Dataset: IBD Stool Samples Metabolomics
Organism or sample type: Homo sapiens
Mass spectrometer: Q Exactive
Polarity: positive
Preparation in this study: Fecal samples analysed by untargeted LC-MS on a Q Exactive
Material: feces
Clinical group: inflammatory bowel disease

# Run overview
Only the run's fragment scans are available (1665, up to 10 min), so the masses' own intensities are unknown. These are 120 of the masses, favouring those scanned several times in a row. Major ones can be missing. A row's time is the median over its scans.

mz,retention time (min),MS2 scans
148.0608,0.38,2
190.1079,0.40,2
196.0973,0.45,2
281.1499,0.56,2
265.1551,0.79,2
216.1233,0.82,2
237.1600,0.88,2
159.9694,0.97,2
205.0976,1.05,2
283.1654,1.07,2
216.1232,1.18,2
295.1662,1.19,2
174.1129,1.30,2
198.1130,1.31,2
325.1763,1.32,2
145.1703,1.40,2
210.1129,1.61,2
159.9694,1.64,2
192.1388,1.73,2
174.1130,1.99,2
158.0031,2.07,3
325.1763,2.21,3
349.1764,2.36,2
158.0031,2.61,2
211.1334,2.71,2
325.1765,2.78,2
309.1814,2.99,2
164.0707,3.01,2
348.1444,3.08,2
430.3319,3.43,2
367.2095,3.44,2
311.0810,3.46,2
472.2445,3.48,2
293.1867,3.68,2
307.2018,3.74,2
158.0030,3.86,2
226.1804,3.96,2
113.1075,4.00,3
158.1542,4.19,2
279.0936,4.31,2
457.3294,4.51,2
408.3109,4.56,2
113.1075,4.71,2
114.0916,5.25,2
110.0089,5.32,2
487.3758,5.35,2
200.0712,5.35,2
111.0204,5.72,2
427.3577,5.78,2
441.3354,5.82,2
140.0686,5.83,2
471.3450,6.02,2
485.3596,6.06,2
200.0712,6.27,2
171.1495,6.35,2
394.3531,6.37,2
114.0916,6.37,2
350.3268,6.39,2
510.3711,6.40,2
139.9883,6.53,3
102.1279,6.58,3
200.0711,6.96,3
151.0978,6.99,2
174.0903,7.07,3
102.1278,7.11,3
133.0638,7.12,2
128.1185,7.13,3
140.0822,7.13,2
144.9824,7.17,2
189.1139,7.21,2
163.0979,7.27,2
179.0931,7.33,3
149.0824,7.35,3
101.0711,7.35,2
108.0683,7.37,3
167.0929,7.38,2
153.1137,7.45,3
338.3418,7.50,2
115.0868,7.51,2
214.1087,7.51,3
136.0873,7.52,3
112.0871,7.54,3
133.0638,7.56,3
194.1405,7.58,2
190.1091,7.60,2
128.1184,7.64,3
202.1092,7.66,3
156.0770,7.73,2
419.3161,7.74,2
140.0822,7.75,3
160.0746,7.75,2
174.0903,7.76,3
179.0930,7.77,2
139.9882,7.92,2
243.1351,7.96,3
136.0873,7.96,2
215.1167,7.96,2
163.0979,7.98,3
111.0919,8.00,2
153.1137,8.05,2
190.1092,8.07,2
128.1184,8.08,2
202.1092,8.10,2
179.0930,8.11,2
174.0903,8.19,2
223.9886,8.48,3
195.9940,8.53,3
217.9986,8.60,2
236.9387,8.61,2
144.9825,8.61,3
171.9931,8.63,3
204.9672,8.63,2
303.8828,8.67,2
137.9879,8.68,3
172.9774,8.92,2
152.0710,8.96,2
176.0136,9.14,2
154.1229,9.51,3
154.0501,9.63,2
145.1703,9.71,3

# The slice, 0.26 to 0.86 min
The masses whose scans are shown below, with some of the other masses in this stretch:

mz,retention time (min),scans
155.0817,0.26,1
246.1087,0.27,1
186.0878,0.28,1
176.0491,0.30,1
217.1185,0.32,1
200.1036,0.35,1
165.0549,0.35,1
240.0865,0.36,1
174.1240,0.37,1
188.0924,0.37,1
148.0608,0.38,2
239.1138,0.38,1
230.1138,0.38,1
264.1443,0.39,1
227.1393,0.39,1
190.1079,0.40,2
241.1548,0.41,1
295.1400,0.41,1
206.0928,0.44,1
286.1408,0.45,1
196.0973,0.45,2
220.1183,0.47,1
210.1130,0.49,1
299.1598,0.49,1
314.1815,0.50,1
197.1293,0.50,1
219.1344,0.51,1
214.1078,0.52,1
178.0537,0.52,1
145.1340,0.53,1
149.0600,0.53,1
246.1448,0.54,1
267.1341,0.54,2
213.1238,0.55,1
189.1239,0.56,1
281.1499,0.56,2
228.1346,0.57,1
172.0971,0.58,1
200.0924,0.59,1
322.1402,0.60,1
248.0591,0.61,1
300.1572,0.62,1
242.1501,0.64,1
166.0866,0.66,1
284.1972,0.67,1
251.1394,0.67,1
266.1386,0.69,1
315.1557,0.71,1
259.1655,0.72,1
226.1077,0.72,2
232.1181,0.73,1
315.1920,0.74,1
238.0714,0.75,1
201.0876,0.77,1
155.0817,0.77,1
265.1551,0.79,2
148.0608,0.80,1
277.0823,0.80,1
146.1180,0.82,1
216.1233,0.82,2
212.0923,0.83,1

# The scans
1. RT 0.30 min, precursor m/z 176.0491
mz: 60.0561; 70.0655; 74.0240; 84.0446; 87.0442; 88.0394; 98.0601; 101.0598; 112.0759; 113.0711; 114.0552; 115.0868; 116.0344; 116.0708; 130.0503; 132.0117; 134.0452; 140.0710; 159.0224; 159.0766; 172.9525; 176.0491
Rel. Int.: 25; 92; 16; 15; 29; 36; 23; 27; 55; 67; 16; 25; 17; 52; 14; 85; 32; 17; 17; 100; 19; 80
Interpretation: Neutral losses: NH3 to 159.0224. Small ions: 140.0710 C7H10NO2+, 116.0708 C5H10NO2+, 114.0552 C5H8NO2+, 113.0711 C5H9N2O+, 112.0759 C6H10NO+, 101.0598 C5H9O2+, 98.0601 C5H8NO+, 88.0394 C3H6NO2+, 87.0442 C4H7O2+, 84.0446 C4H6NO+, 74.0240 C2H4NO2+, 70.0655 C4H8N+. Often a marker: 70.0655 (proline immonium); isomers are possible. Formula: undetermined. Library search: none.

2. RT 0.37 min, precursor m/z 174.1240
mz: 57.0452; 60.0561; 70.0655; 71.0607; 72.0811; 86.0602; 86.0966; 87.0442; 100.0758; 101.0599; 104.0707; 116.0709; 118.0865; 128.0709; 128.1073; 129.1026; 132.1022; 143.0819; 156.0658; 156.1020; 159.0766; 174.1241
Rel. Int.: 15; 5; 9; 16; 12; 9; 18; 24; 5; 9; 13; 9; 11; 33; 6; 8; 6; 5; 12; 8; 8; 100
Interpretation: Likely formula C7H15N3O2 ([M+H]+, ion C7H16N3O2+). Class: Carboxylic acids and derivatives.
Structure candidates for C7H15N3O2 [M+H]+, most likely first:
  CN=C(NC)NCCCC(=O)O (in silico), p=22%
  none of these, p=78%
Peak assignments:
  m/z 174.1241 C7H16N3O2+ (precursor)
  m/z 143.0819 C6H11N2O2+ (loss of CH5N)
  m/z 132.1022 C6H14NO2+ (loss of CH2N2)
  m/z 129.1026 C6H13N2O+ (loss of CH3NO)
  m/z 128.0709 C6H10NO2+ (loss of CH6N2)
  m/z 118.0865 C5H12NO2+ (loss of C2H4N2)
  m/z 116.0709 C5H10NO2+ (loss of C2H6N2)
  m/z 104.0707 C4H10NO2+ (loss of C3H6N2)
  m/z 101.0599 C5H9O2+ (loss of C2H7N3)
  m/z 100.0758 C5H10NO+ (loss of C2H6N2O)
  m/z 87.0442 C4H7O2+ (loss of C3H9N3)
  m/z 86.0966 C5H12N+ (loss of C2H4N2O2)
  m/z 86.0602 C4H8NO+ (loss of C3H8N2O)
  m/z 72.0811 C4H10N+ (loss of C3H6N2O2)
  m/z 71.0607 C3H7N2+ (loss of C4H9NO2)
  m/z 70.0655 C4H8N+ (loss of C3H8N2O2)
  m/z 57.0452 C2H5N2+ (loss of C5H11NO2)

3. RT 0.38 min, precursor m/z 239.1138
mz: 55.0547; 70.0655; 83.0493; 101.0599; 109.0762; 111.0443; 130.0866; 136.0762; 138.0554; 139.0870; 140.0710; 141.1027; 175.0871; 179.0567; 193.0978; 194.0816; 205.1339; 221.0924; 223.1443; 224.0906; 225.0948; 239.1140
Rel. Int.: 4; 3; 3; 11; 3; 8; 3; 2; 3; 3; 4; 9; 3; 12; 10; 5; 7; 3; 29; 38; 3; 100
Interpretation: Tentative composition C10H15N4O3+.
Peak assignments:
  m/z 239.1140 C10H15N4O3+ (precursor)
  m/z 224.0906 C9H12N4O3+•
  m/z 179.0567 C7H7N4O2+ (loss of C3H8O)
  m/z 141.1027 C7H13N2O+ (loss of C3H2N2O2)
  m/z 140.0710 C7H10NO2+ (loss of C3H5N3O)
  m/z 139.0870 C7H11N2O+ (loss of C3H4N2O2)
  m/z 138.0554 C7H8NO2+ (loss of C3H7N3O)
  m/z 136.0762 C8H10NO+ (loss of C2H5N3O2)
  m/z 130.0866 C6H12NO2+ (loss of C4H3N3O)
  m/z 111.0443 C6H7O2+ (loss of C4H8N4O)
  m/z 109.0762 C6H9N2+ (loss of C4H6N2O3)
  m/z 101.0599 C5H9O2+ (loss of C5H6N4O)
  m/z 83.0493 C5H7O+ (loss of C5H8N4O2)
  m/z 70.0655 C4H8N+ (loss of C6H7N3O3)
  m/z 55.0547 C4H7+ (loss of C6H8N4O3)

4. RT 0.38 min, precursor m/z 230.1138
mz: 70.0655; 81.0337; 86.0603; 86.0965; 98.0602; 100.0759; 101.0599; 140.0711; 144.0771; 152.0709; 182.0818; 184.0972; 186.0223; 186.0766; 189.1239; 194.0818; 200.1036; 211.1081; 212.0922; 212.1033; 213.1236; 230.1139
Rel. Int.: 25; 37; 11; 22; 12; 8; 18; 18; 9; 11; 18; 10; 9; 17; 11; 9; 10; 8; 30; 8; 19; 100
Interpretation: Likely formula C9H15N3O4 ([M+H]+, ion C9H16N3O4+).
Peak assignments:
  m/z 230.1139 C9H16N3O4+ (precursor)
  m/z 212.1033 C9H14N3O3+ (loss of H2O)
  m/z 200.1036 C8H14N3O3+ (loss of CH2O)
  m/z 186.0766 C8H12NO4+ (loss of CH4N2)
  m/z 152.0709 C8H10NO2+ (loss of CH6N2O2)
  m/z 144.0771 C5H10N3O2+ (loss of C4H6O2)
  m/z 140.0711 C7H10NO2+ (loss of C2H6N2O2)
  m/z 101.0599 C5H9O2+ (loss of C4H7N3O2)
  m/z 100.0759 C5H10NO+ (loss of C4H6N2O3)
  m/z 98.0602 C5H8NO+ (loss of C4H8N2O3)
  m/z 86.0965 C5H12N+ (loss of C4H4N2O4)
  m/z 86.0603 C4H8NO+ (loss of C5H8N2O3)
  m/z 81.0337 C5H5O+ (loss of C4H11N3O3)
  m/z 70.0655 C4H8N+ (loss of C5H8N2O4)

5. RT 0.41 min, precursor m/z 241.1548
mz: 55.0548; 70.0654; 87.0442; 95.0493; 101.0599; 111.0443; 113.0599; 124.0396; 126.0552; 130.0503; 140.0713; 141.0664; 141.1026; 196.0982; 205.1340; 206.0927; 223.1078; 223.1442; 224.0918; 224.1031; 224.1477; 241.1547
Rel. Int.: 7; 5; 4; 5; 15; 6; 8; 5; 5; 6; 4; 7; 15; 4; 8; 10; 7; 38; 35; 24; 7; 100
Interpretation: Tentative composition C12H21N2O3+.
Peak assignments:
  m/z 241.1547 C12H21N2O3+ (precursor)
  m/z 223.1442 C12H19N2O2+ (loss of H2O)
  m/z 205.1340 C12H17N2O+ (loss of 2 H2O)
  m/z 196.0982 C10H14NO3+ (loss of C2H7N)
  m/z 141.1026 C7H13N2O+ (loss of C5H8O2)
  m/z 141.0664 C6H9N2O2+ (loss of C6H12O)
  m/z 140.0713 C7H10NO2+ (loss of C5H11NO)
  m/z 130.0503 C5H8NO3+ (loss of C7H13N)
  m/z 126.0552 C6H8NO2+ (loss of C6H13NO)
  m/z 124.0396 C6H6NO2+ (loss of C6H15NO)
  m/z 113.0599 C6H9O2+ (loss of C6H12N2O)
  m/z 111.0443 C6H7O2+ (loss of C6H14N2O)
  m/z 101.0599 C5H9O2+ (loss of C7H12N2O)
  m/z 95.0493 C6H7O+ (loss of C6H14N2O2)
  m/z 87.0442 C4H7O2+ (loss of C8H14N2O)
  m/z 70.0654 C4H8N+ (loss of C8H13NO3)
  m/z 55.0548 C4H7+ (loss of C8H14N2O3)

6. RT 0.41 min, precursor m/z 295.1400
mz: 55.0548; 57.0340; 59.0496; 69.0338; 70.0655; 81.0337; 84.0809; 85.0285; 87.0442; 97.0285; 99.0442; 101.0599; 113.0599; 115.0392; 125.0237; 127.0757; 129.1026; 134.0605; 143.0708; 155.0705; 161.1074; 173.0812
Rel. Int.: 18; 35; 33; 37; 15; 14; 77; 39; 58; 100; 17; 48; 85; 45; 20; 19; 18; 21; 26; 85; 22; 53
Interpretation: Tentative composition C13H19N4O4+. This ion alone may not settle the call.
Peak assignments:
  m/z 173.0812 C8H13O4+ (loss of C5H6N4)
  m/z 161.1074 C10H13N2+ (loss of C3H6N2O4)
  m/z 155.0705 C8H11O3+ (loss of C5H8N4O)
  m/z 143.0708 C7H11O3+ (loss of C6H8N4O)
  m/z 134.0605 C8H8NO+ (loss of C5H11N3O3)
  m/z 129.1026 C6H13N2O+ (loss of C7H6N2O3)
  m/z 127.0757 C7H11O2+ (loss of C6H8N4O2)
  m/z 125.0237 C6H5O3+ (loss of C7H14N4O)
  m/z 115.0392 C5H7O3+ (loss of C8H12N4O)
  m/z 113.0599 C6H9O2+ (loss of C7H10N4O2)
  m/z 101.0599 C5H9O2+ (loss of C8H10N4O2)
  m/z 99.0442 C5H7O2+ (loss of C8H12N4O2)
  m/z 97.0285 C5H5O2+ (loss of C8H14N4O2)
  m/z 87.0442 C4H7O2+
  m/z 85.0285 C4H5O2+
  m/z 84.0809 C5H10N+
  m/z 81.0337 C5H5O+
  m/z 70.0655 C4H8N+
  m/z 69.0338 C4H5O+
  m/z 59.0496 C3H7O+
  m/z 57.0340 C3H5O+
  m/z 55.0548 C4H7+

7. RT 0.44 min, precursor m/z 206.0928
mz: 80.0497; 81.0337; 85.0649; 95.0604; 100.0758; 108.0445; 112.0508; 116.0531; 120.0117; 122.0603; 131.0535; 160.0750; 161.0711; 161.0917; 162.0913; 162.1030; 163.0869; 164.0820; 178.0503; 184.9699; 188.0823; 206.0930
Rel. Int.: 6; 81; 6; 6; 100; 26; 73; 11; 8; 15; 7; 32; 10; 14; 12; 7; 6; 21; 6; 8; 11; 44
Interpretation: The ion is C10H12N3O2+.
Peak assignments:
  m/z 206.0930 C10H12N3O2+ (precursor)
  m/z 188.0823 C10H10N3O+ (loss of H2O)
  m/z 164.0820 C8H10N3O+ (loss of C2H2O)
  m/z 163.0869 C9H11N2O+ (loss of HNCO)
  m/z 162.1030 C9H12N3+ (loss of CO2)
  m/z 161.0711 C9H9N2O+ (loss of CH3NO)
  m/z 122.0603 C7H8NO+ (loss of C3H4N2O)
  m/z 112.0508 C4H6N3O+ (loss of C6H6O)
  m/z 108.0445 C6H6NO+ (loss of C4H6N2O)
  m/z 95.0604 C5H7N2+ (loss of C5H5NO2)
  m/z 85.0649 C5H9O+ (loss of C5H3N3O)
  m/z 81.0337 C5H5O+ (loss of C5H7N3O)
  m/z 80.0497 C5H6N+ (loss of C5H6N2O2)

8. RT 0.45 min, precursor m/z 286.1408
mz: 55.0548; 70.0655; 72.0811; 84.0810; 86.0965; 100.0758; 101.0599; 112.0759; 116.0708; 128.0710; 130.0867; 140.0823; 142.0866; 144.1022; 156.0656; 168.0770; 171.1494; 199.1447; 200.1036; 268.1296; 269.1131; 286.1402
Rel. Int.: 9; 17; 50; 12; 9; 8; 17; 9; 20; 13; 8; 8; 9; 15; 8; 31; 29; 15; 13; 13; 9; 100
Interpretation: Tentative composition C12H20N3O5+.
Peak assignments:
  m/z 286.1402 C12H20N3O5+ (precursor)
  m/z 269.1131 C12H17N2O5+ (loss of NH3)
  m/z 268.1296 C12H18N3O4+ (loss of H2O)
  m/z 200.1036 C8H14N3O3+ (loss of C4H6O2)
  m/z 199.1447 C10H19N2O2+ (loss of C2HNO3)
  m/z 171.1494 C9H19N2O+ (loss of C3HNO4)
  m/z 168.0770 C7H10N3O2+ (loss of C5H10O3)
  m/z 156.0656 C7H10NO3+ (loss of C5H10N2O2)
  m/z 144.1022 C7H14NO2+ (loss of C5H6N2O3)
  m/z 142.0866 C7H12NO2+ (loss of C5H8N2O3)
  m/z 140.0823 C6H10N3O+ (loss of C6H10O4)
  m/z 130.0867 C6H12NO2+ (loss of C6H8N2O3)
  m/z 128.0710 C6H10NO2+ (loss of C6H10N2O3)
  m/z 116.0708 C5H10NO2+ (loss of C7H10N2O3)
  m/z 112.0759 C6H10NO+ (loss of C6H10N2O4)
  m/z 101.0599 C5H9O2+ (loss of C7H11N3O3)
  m/z 100.0758 C5H10NO+ (loss of C7H10N2O4)
  m/z 86.0965 C5H12N+
  m/z 84.0810 C5H10N+
  m/z 72.0811 C4H10N+
  m/z 70.0655 C4H8N+
  m/z 55.0548 C4H7+

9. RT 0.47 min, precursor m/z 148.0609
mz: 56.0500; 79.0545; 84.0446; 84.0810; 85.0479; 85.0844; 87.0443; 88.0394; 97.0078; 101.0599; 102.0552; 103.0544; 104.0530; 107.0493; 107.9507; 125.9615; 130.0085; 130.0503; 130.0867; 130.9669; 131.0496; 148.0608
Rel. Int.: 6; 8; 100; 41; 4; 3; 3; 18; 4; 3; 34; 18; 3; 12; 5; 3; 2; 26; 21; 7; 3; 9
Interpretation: glutamic acid, NC(CCC(=O)O)C(=O)O; C5H9NO4, [M+H]+. No standard was run. Class: Carboxylic acids and derivatives.
Structure candidates for C5H9NO4 [M+H]+, most likely first:
  glutamic acid, NC(CCC(=O)O)C(=O)O, p=96%
  none of these, p=4%
Peak assignments:
  m/z 148.0608 C5H10NO4+ (precursor)
  m/z 130.0503 C5H8NO3+ (loss of H2O)
  m/z 102.0552 C4H8NO2+ (loss of CH2O2)
  m/z 88.0394 C3H6NO2+ (loss of C2H4O2)
  m/z 84.0446 C4H6NO+ (loss of CH2O2 + H2O)
  m/z 56.0500 C3H6N+ (loss of C2H4O4)

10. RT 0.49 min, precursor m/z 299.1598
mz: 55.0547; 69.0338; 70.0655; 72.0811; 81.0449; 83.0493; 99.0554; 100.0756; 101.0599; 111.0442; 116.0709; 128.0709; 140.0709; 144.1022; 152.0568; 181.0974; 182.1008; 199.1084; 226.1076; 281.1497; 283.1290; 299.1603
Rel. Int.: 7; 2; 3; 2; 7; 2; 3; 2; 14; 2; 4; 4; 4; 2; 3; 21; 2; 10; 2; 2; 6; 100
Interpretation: Ranked ion formulas (unconfirmed): C14H23N2O5+ 0.86. If right, neutral C14H22N2O5, [M+H]+. If C14H23N2O5+: peaks explained: 283.1290 C13H19N2O5+, 281.1497 C14H21N2O4+, 226.1076 C11H16NO4+, 199.1084 C9H15N2O3+, 181.0974 C9H13N2O2+, 144.1022 C7H14NO2+, 140.0709 C7H10NO2+, 128.0709 C6H10NO2+, 116.0709 C5H10NO2+, 111.0442 C6H7O2+, 101.0599 C5H9O2+, 100.0756 C5H10NO+, 99.0554 C4H7N2O+, 83.0493 C5H7O+, 81.0449 C4H5N2+, 72.0811 C4H10N+, 70.0655 C4H8N+, 69.0338 C4H5O+, 55.0547 C4H7+. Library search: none.

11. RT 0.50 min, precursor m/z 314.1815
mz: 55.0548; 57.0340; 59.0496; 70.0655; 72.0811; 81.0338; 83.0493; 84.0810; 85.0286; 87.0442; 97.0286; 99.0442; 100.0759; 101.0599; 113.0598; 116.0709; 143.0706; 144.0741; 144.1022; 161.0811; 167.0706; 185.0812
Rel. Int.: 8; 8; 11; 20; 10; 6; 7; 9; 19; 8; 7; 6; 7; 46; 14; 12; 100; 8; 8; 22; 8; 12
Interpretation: Likely formula C12H24O8 ([M+NH4]+, ion C12H28NO8+).
Peak assignments:
  m/z 185.0812 C9H13O4+
  m/z 167.0706 C9H11O3+
  m/z 161.0811 C7H13O4+
  m/z 143.0706 C7H11O3+
  m/z 113.0598 C6H9O2+
  m/z 101.0599 C5H9O2+
  m/z 99.0442 C5H7O2+
  m/z 97.0286 C5H5O2+
  m/z 87.0442 C4H7O2+
  m/z 85.0286 C4H5O2+
  m/z 83.0493 C5H7O+
  m/z 81.0338 C5H5O+
  m/z 59.0496 C3H7O+
  m/z 57.0340 C3H5O+
  m/z 55.0548 C4H7+

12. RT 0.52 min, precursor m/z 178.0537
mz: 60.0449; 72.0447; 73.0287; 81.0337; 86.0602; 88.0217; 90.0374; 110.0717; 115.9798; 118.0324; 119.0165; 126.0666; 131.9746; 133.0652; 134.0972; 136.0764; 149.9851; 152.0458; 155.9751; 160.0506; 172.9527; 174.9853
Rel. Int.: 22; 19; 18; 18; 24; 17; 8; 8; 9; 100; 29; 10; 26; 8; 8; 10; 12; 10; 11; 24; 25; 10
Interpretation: Likely formula C6H11NO3S ([M+H]+, ion C6H12NO3S+).
Peak assignments:
  m/z 119.0165 C4H7O2S+ (loss of C2H5NO)
  m/z 118.0324 C4H8NOS+ (loss of C2H4O2)
  m/z 115.9798 C3H2NO2S+
  m/z 90.0374 C3H8NS+ (loss of C3H4O3)
  m/z 88.0217 C3H6NS+ (loss of C3H6O3)
  m/z 86.0602 C4H8NO+ (loss of C2H4O2S)
  m/z 81.0337 C5H5O+
  m/z 73.0287 C3H5O2+ (loss of C3H7NOS)
  m/z 72.0447 C3H6NO+ (loss of C3H6O2S)
  m/z 60.0449 C2H6NO+ (loss of C4H6O2S)

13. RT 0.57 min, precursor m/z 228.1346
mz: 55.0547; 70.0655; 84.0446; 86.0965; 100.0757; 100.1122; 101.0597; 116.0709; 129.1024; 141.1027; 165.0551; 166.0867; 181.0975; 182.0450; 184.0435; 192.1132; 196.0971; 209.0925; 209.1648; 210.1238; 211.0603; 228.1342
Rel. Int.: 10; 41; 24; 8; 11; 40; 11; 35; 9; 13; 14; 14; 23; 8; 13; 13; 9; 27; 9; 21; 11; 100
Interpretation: Tentative composition C10H18N3O3+. This scan alone may not settle the call.
Structure candidates for C10H17N3O3 [M+H]+, most likely first:
  CC(O)CNC(Cc1cncn1C)C(=O)O, p=14%
  CC(CO)NC(Cc1cncn1C)C(=O)O, p=6%
  none of these, p=80%
Peak assignments:
  m/z 228.1342 C10H18N3O3+ (precursor)
  m/z 210.1238 C10H16N3O2+ (loss of H2O)
  m/z 192.1132 C10H14N3O+ (loss of 2 H2O)
  m/z 181.0975 C9H13N2O2+ (loss of CH5NO)
  m/z 166.0867 C9H12NO2+ (loss of CH6N2O)
  m/z 141.1027 C7H13N2O+ (loss of C3H5NO2)
  m/z 129.1024 C6H13N2O+ (loss of C4H5NO2)
  m/z 116.0709 C5H10NO2+ (loss of C5H8N2O)
  m/z 101.0597 C5H9O2+ (loss of C5H9N3O)
  m/z 100.1122 C6H14N+ (loss of C4H4N2O3)
  m/z 100.0757 C5H10NO+ (loss of C5H8N2O2)
  m/z 86.0965 C5H12N+ (loss of C5H6N2O3)
  m/z 84.0446 C4H6NO+ (loss of C6H12N2O2)
  m/z 70.0655 C4H8N+ (loss of C6H10N2O3)
  m/z 55.0547 C4H7+ (loss of C6H11N3O3)

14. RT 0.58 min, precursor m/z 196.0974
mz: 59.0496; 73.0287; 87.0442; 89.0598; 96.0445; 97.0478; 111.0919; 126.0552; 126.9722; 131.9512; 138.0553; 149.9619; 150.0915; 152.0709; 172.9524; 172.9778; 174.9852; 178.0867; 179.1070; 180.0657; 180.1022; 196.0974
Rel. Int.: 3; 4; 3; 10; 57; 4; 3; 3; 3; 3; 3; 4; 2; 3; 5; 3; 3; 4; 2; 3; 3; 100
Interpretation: The ion is C10H14NO3+.
Peak assignments:
  m/z 196.0974 C10H14NO3+ (precursor)
  m/z 180.0657 C9H10NO3+ (loss of CH4)
  m/z 178.0867 C10H12NO2+ (loss of H2O)
  m/z 152.0709 C8H10NO2+ (loss of C2H4O)
  m/z 138.0553 C7H8NO2+ (loss of C3H6O)
  m/z 126.0552 C6H8NO2+ (loss of C4H6O)
  m/z 96.0445 C5H6NO+ (loss of C5H8O2)
  m/z 89.0598 C4H9O2+ (loss of C6H5NO)
  m/z 87.0442 C4H7O2+ (loss of C6H7NO)
  m/z 73.0287 C3H5O2+ (loss of C7H9NO)
  m/z 59.0496 C3H7O+ (loss of C7H7NO2)

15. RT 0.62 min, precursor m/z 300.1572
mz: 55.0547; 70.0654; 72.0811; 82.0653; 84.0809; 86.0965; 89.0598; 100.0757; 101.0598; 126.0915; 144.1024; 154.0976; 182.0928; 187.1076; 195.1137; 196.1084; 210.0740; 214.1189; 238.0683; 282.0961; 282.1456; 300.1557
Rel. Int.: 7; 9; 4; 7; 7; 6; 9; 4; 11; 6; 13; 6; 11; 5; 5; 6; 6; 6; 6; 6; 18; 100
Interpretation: Tentative composition C13H22N3O5+.
Peak assignments:
  m/z 300.1557 C13H22N3O5+ (precursor)
  m/z 282.1456 C13H20N3O4+ (loss of H2O)
  m/z 214.1189 C9H16N3O3+ (loss of C4H6O2)
  m/z 196.1084 C9H14N3O2+ (loss of C4H8O3)
  m/z 195.1137 C10H15N2O2+ (loss of C3H7NO3)
  m/z 187.1076 C8H15N2O3+ (loss of C5H7NO2)
  m/z 182.0928 C8H12N3O2+ (loss of C5H10O3)
  m/z 154.0976 C7H12N3O+ (loss of C6H10O4)
  m/z 144.1024 C7H14NO2+ (loss of C6H8N2O3)
  m/z 126.0915 C7H12NO+ (loss of C6H10N2O4)
  m/z 101.0598 C5H9O2+ (loss of C8H13N3O3)
  m/z 100.0757 C5H10NO+
  m/z 89.0598 C4H9O2+
  m/z 86.0965 C5H12N+
  m/z 84.0809 C5H10N+
  m/z 82.0653 C5H8N+
  m/z 72.0811 C4H10N+
  m/z 70.0654 C4H8N+
  m/z 55.0547 C4H7+

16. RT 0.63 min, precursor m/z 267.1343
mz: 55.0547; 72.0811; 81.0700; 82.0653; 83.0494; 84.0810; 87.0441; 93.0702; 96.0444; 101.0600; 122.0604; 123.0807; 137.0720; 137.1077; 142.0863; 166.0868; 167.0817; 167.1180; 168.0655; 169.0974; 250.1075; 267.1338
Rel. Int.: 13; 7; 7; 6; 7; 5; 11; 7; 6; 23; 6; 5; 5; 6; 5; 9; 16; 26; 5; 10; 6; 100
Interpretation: Likely formula C13H18N2O4 ([M+H]+, ion C13H19N2O4+).
Peak assignments:
  m/z 267.1338 C13H19N2O4+ (precursor)
  m/z 250.1075 C13H16NO4+ (loss of NH3)
  m/z 169.0974 C8H13N2O2+ (loss of C5H6O2)
  m/z 168.0655 C8H10NO3+ (loss of C5H9NO)
  m/z 167.1180 C9H15N2O+ (loss of C4H4O3)
  m/z 167.0817 C8H11N2O2+ (loss of C5H8O2)
  m/z 166.0868 C9H12NO2+ (loss of C4H7NO2)
  m/z 142.0863 C7H12NO2+ (loss of C6H7NO2)
  m/z 137.1077 C8H13N2+ (loss of C5H6O4)
  m/z 137.0720 C7H9N2O+ (loss of C6H10O3)
  m/z 123.0807 C8H11O+ (loss of C5H8N2O3)
  m/z 122.0604 C7H8NO+ (loss of C6H11NO3)
  m/z 101.0600 C5H9O2+ (loss of C8H10N2O2)
  m/z 96.0444 C5H6NO+ (loss of C8H13NO3)
  m/z 93.0702 C7H9+ (loss of C6H10N2O4)
  m/z 87.0441 C4H7O2+ (loss of C9H12N2O2)
  m/z 84.0810 C5H10N+ (loss of C8H9NO4)
  m/z 83.0494 C5H7O+ (loss of C8H12N2O3)
  m/z 82.0653 C5H8N+ (loss of C8H11NO4)
  m/z 81.0700 C6H9+ (loss of C7H10N2O4)
  m/z 72.0811 C4H10N+ (loss of C9H9NO4)
  m/z 55.0547 C4H7+

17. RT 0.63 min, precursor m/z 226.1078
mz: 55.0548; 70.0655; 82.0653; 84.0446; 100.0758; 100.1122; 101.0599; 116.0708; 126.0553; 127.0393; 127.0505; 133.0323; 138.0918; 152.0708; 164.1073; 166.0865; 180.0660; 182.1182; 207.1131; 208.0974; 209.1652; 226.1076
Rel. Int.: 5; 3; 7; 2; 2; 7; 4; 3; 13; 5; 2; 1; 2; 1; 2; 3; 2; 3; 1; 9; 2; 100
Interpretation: Likely formula C11H15NO4 ([M+H]+, ion C11H16NO4+).
Peak assignments:
  m/z 226.1076 C11H16NO4+ (precursor)
  m/z 208.0974 C11H14NO3+ (loss of H2O)
  m/z 182.1182 C10H16NO2+ (loss of CO2)
  m/z 180.0660 C9H10NO3+ (loss of C2H6O)
  m/z 166.0865 C9H12NO2+ (loss of C2H4O2)
  m/z 164.1073 C10H14NO+ (loss of CH2O3)
  m/z 152.0708 C8H10NO2+ (loss of C3H6O2)
  m/z 138.0918 C8H12NO+ (loss of C3H4O3)
  m/z 127.0393 C6H7O3+ (loss of C5H9NO)
  m/z 126.0553 C6H8NO2+ (loss of C5H8O2)
  m/z 116.0708 C5H10NO2+ (loss of C6H6O2)
  m/z 101.0599 C5H9O2+ (loss of C6H7NO2)
  m/z 100.0758 C5H10NO+ (loss of C6H6O3)
  m/z 84.0446 C4H6NO+ (loss of C7H10O3)
  m/z 82.0653 C5H8N+ (loss of C6H8O4)
  m/z 70.0655 C4H8N+ (loss of C7H8O4)
  m/z 55.0548 C4H7+ (loss of C7H9NO4)

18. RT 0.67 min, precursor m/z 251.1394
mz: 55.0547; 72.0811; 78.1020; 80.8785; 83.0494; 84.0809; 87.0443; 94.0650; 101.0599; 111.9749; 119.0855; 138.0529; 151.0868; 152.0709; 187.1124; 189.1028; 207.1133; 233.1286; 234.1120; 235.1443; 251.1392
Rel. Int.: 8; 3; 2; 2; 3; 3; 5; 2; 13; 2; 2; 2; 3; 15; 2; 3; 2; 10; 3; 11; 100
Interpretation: Tentative composition C13H19N2O3+. This scan alone may not settle the call.
Peak assignments:
  m/z 251.1392 C13H19N2O3+ (precursor)
  m/z 234.1120 C13H16NO3+ (loss of NH3)
  m/z 233.1286 C13H17N2O2+ (loss of H2O)
  m/z 207.1133 C11H15N2O2+ (loss of C2H4O)
  m/z 189.1028 C11H13N2O+ (loss of C2H6O2)
  m/z 152.0709 C8H10NO2+ (loss of C5H9NO)
  m/z 151.0868 C8H11N2O+ (loss of C5H8O2)
  m/z 119.0855 C9H11+ (loss of C4H8N2O3)
  m/z 101.0599 C5H9O2+ (loss of C8H10N2O)
  m/z 94.0650 C6H8N+ (loss of C7H11NO3)
  m/z 87.0443 C4H7O2+ (loss of C9H12N2O)
  m/z 84.0809 C5H10N+ (loss of C8H9NO3)
  m/z 83.0494 C5H7O+ (loss of C8H12N2O2)
  m/z 72.0811 C4H10N+ (loss of C9H9NO3)
  m/z 55.0547 C4H7+ (loss of C9H12N2O3)

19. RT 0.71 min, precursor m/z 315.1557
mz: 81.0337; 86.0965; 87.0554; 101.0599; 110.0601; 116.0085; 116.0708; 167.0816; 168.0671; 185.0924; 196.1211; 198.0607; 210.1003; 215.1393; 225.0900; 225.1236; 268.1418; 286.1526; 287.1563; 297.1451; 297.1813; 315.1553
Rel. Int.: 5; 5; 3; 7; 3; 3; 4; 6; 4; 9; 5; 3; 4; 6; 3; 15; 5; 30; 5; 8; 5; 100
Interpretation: Tentative composition C14H23N2O6+.
Peak assignments:
  m/z 315.1553 C14H23N2O6+ (precursor)
  m/z 297.1451 C14H21N2O5+ (loss of H2O)
  m/z 286.1526 C13H22N2O5+•
  m/z 268.1418 C13H20N2O4+•
  m/z 225.1236 C11H17N2O3+ (loss of C3H6O3)
  m/z 215.1393 C10H19N2O3+ (loss of C4H4O3)
  m/z 210.1003 C10H14N2O3+•
  m/z 196.1211 C10H16N2O2+•
  m/z 185.0924 C8H13N2O3+ (loss of C6H10O3)
  m/z 167.0816 C8H11N2O2+ (loss of C6H12O4)
  m/z 116.0708 C5H10NO2+ (loss of C9H13NO4)
  m/z 110.0601 C6H8NO+
  m/z 101.0599 C5H9O2+
  m/z 87.0554 C3H7N2O+
  m/z 86.0965 C5H12N+
  m/z 81.0337 C5H5O+

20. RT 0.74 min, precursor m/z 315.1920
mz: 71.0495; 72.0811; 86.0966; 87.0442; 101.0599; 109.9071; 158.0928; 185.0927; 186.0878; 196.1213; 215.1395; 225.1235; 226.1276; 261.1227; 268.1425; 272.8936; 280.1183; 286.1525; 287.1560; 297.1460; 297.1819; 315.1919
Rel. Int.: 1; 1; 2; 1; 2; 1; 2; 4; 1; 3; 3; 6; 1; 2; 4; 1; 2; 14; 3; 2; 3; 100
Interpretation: Tentative composition C15H27N2O5+. This ion alone may not settle the call.
Peak assignments:
  m/z 315.1919 C15H27N2O5+ (precursor)
  m/z 297.1819 C15H25N2O4+ (loss of H2O)
  m/z 286.1525 C13H22N2O5+•
  m/z 268.1425 C13H20N2O4+•
  m/z 225.1235 C11H17N2O3+ (loss of C4H10O2)
  m/z 215.1395 C10H19N2O3+ (loss of C5H8O2)
  m/z 196.1213 C10H16N2O2+•
  m/z 185.0927 C8H13N2O3+ (loss of C7H14O2)
  m/z 101.0599 C5H9O2+
  m/z 87.0442 C4H7O2+
  m/z 86.0966 C5H12N+
  m/z 72.0811 C4H10N+
  m/z 71.0495 C4H7O+

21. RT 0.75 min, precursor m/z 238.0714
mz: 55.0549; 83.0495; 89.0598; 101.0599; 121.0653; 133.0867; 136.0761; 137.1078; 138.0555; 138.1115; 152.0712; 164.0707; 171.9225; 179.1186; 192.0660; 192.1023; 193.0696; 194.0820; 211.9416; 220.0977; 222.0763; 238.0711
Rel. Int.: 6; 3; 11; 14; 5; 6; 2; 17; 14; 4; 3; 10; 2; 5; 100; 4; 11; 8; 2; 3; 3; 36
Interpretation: Likely formula C11H11NO5 ([M+H]+, ion C11H12NO5+).
Peak assignments:
  m/z 238.0711 C11H12NO5+ (precursor)
  m/z 194.0820 C10H12NO3+ (loss of CO2)
  m/z 192.0660 C10H10NO3+ (loss of CH2O2)
  m/z 164.0707 C9H10NO2+ (loss of C2H2O3)
  m/z 138.0555 C7H8NO2+ (loss of C4H4O3)
  m/z 121.0653 C8H9O+ (loss of C3H3NO4)
  m/z 101.0599 C5H9O2+ (loss of C6H3NO3)
  m/z 55.0549 C4H7+ (loss of C7H5NO5)

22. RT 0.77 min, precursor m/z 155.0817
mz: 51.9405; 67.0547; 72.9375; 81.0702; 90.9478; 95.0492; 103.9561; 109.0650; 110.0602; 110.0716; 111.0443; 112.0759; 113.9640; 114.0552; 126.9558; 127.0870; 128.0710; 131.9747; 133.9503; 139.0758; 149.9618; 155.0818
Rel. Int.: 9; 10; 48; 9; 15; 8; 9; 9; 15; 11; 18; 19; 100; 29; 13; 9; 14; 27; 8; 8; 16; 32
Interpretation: Likely formula C7H10N2O2 ([M+H]+, ion C7H11N2O2+). Much of the strong signal is not assigned to this ion.

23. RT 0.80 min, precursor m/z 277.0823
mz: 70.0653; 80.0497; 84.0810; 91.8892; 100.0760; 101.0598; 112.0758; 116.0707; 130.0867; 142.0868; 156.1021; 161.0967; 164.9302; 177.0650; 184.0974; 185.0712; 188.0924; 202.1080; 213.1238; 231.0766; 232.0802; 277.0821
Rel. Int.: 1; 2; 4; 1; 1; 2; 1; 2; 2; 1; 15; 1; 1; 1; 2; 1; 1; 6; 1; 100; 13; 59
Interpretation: Neutral losses: CH2O2 to 231.0766. Ranked ion formulas (unconfirmed): C13H13N2O5+ 0.83. If right, neutral C13H12N2O5, [M+H]+. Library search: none.

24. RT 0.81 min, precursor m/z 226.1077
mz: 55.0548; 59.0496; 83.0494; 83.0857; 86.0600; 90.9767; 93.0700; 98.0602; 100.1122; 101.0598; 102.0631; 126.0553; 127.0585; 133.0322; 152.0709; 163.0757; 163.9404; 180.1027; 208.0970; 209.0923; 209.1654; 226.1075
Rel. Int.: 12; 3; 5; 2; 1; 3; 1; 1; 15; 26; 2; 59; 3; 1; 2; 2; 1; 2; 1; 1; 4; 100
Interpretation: Likely formula C11H15NO4 ([M+H]+, ion C11H16NO4+).
Structure candidates for C11H15NO4 [M+H]+, most likely first:
  5-(3-hydroxy-2-methyl-4-oxo-1-pyridinyl)pentanoic acid, Cc1c(O)c(=O)ccn1CCCCC(=O)O, p=17%
  Cc1cc(O)cc(=O)n1CCCCC(=O)O (in silico), p=6%
  none of these, p=77%
Peak assignments:
  m/z 226.1075 C11H16NO4+ (precursor)
  m/z 126.0553 C6H8NO2+ (loss of C5H8O2)
  m/z 101.0598 C5H9O2+ (loss of C6H7NO2)
  m/z 83.0494 C5H7O+ (loss of C6H9NO3)
  m/z 59.0496 C3H7O+ (loss of C8H9NO3)
  m/z 55.0548 C4H7+ (loss of C7H9NO4)

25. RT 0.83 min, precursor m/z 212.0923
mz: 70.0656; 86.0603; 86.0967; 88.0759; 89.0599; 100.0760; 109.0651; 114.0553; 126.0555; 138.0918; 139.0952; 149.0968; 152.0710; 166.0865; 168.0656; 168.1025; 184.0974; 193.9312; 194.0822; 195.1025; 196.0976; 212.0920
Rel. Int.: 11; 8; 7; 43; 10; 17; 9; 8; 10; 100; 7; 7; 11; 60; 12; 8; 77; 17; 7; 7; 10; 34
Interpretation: The ion is C10H14NO4+.
Peak assignments:
  m/z 212.0920 C10H14NO4+ (precursor)
  m/z 194.0822 C10H12NO3+ (loss of H2O)
  m/z 184.0974 C9H14NO3+ (loss of CO)
  m/z 168.1025 C9H14NO2+ (loss of CO2)
  m/z 168.0656 C8H10NO3+ (loss of C2H4O)
  m/z 166.0865 C9H12NO2+ (loss of CH2O2)
  m/z 152.0710 C8H10NO2+ (loss of C2H4O2)
  m/z 138.0918 C8H12NO+ (loss of C2H2O3)
  m/z 126.0555 C6H8NO2+ (loss of C4H6O2)
  m/z 114.0553 C5H8NO2+ (loss of C5H6O2)
  m/z 109.0651 C7H9O+ (loss of C3H5NO3)
  m/z 100.0760 C5H10NO+ (loss of C5H4O3)
  m/z 89.0599 C4H9O2+ (loss of C6H5NO2)
  m/z 88.0759 C4H10NO+ (loss of C6H4O3)
  m/z 86.0603 C4H8NO+ (loss of C6H6O3)
  m/z 70.0656 C4H8N+ (loss of C6H6O4)

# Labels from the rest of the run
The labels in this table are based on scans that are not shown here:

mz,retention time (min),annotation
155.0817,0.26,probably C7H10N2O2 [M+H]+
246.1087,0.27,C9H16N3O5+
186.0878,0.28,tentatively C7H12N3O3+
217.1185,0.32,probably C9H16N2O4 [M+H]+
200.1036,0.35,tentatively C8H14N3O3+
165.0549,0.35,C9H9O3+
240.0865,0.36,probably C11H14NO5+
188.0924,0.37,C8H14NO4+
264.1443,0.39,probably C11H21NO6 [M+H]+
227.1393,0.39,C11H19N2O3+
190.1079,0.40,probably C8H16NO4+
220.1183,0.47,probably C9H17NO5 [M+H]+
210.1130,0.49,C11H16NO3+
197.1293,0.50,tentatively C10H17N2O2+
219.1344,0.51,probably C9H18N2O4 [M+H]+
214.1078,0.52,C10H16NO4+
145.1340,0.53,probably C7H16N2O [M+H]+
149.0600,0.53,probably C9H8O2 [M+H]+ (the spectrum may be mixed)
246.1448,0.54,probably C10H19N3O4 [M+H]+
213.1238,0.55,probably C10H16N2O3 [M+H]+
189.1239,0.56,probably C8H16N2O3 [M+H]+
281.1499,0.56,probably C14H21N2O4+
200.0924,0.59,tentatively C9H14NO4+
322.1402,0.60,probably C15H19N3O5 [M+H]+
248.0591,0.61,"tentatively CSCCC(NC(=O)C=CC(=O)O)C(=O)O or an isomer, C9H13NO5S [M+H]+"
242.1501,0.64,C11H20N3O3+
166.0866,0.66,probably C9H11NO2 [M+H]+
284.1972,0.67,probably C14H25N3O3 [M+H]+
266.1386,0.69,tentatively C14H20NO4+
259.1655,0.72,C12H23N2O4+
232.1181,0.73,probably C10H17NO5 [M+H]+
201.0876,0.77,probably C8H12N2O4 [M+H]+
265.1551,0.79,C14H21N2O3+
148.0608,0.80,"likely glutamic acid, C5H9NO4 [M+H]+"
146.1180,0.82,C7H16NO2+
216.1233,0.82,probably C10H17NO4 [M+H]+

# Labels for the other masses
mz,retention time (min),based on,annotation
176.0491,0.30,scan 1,no label
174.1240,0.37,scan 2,probably C7H15N3O2 [M+H]+
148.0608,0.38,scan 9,"glutamic acid, C5H9NO4 [M+H]+"
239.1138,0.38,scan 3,tentatively C10H15N4O3+
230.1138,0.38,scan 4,probably C9H15N3O4 [M+H]+
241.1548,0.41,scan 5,tentatively C12H21N2O3+
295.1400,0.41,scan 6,tentatively C13H19N4O4+
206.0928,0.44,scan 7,C10H12N3O2+
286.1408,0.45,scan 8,tentatively C12H20N3O5+
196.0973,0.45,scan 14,C10H14NO3+
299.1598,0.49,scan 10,no label
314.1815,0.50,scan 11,probably C12H24O8 [M+NH4]+
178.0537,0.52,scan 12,probably C6H11NO3S [M+H]+
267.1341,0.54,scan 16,probably C13H18N2O4 [M+H]+
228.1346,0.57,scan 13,tentatively C10H18N3O3+
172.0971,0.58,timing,probably [M+H-NH3]+ of the molecule that gives 189.1239 (C8H16N2O3)
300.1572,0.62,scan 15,tentatively C13H22N3O5+
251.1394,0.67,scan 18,tentatively C13H19N2O3+
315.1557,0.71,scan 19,tentatively C14H23N2O6+
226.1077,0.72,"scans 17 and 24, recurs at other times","probably C11H15NO4 [M+H]+ (perhaps background, or a peak's tail)"
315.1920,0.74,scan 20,tentatively C15H27N2O5+
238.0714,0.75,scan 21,probably C11H11NO5 [M+H]+
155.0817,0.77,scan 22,probably C7H10N2O2 [M+H]+ (the spectrum may be mixed)
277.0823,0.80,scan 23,no label
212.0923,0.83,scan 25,C10H14NO4+

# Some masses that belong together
- At 0.56 min, 2 masses probably come from one molecule, C8H16N2O3: 189.1239 [M+H]+ and 172.0971 [M+H-NH3]+.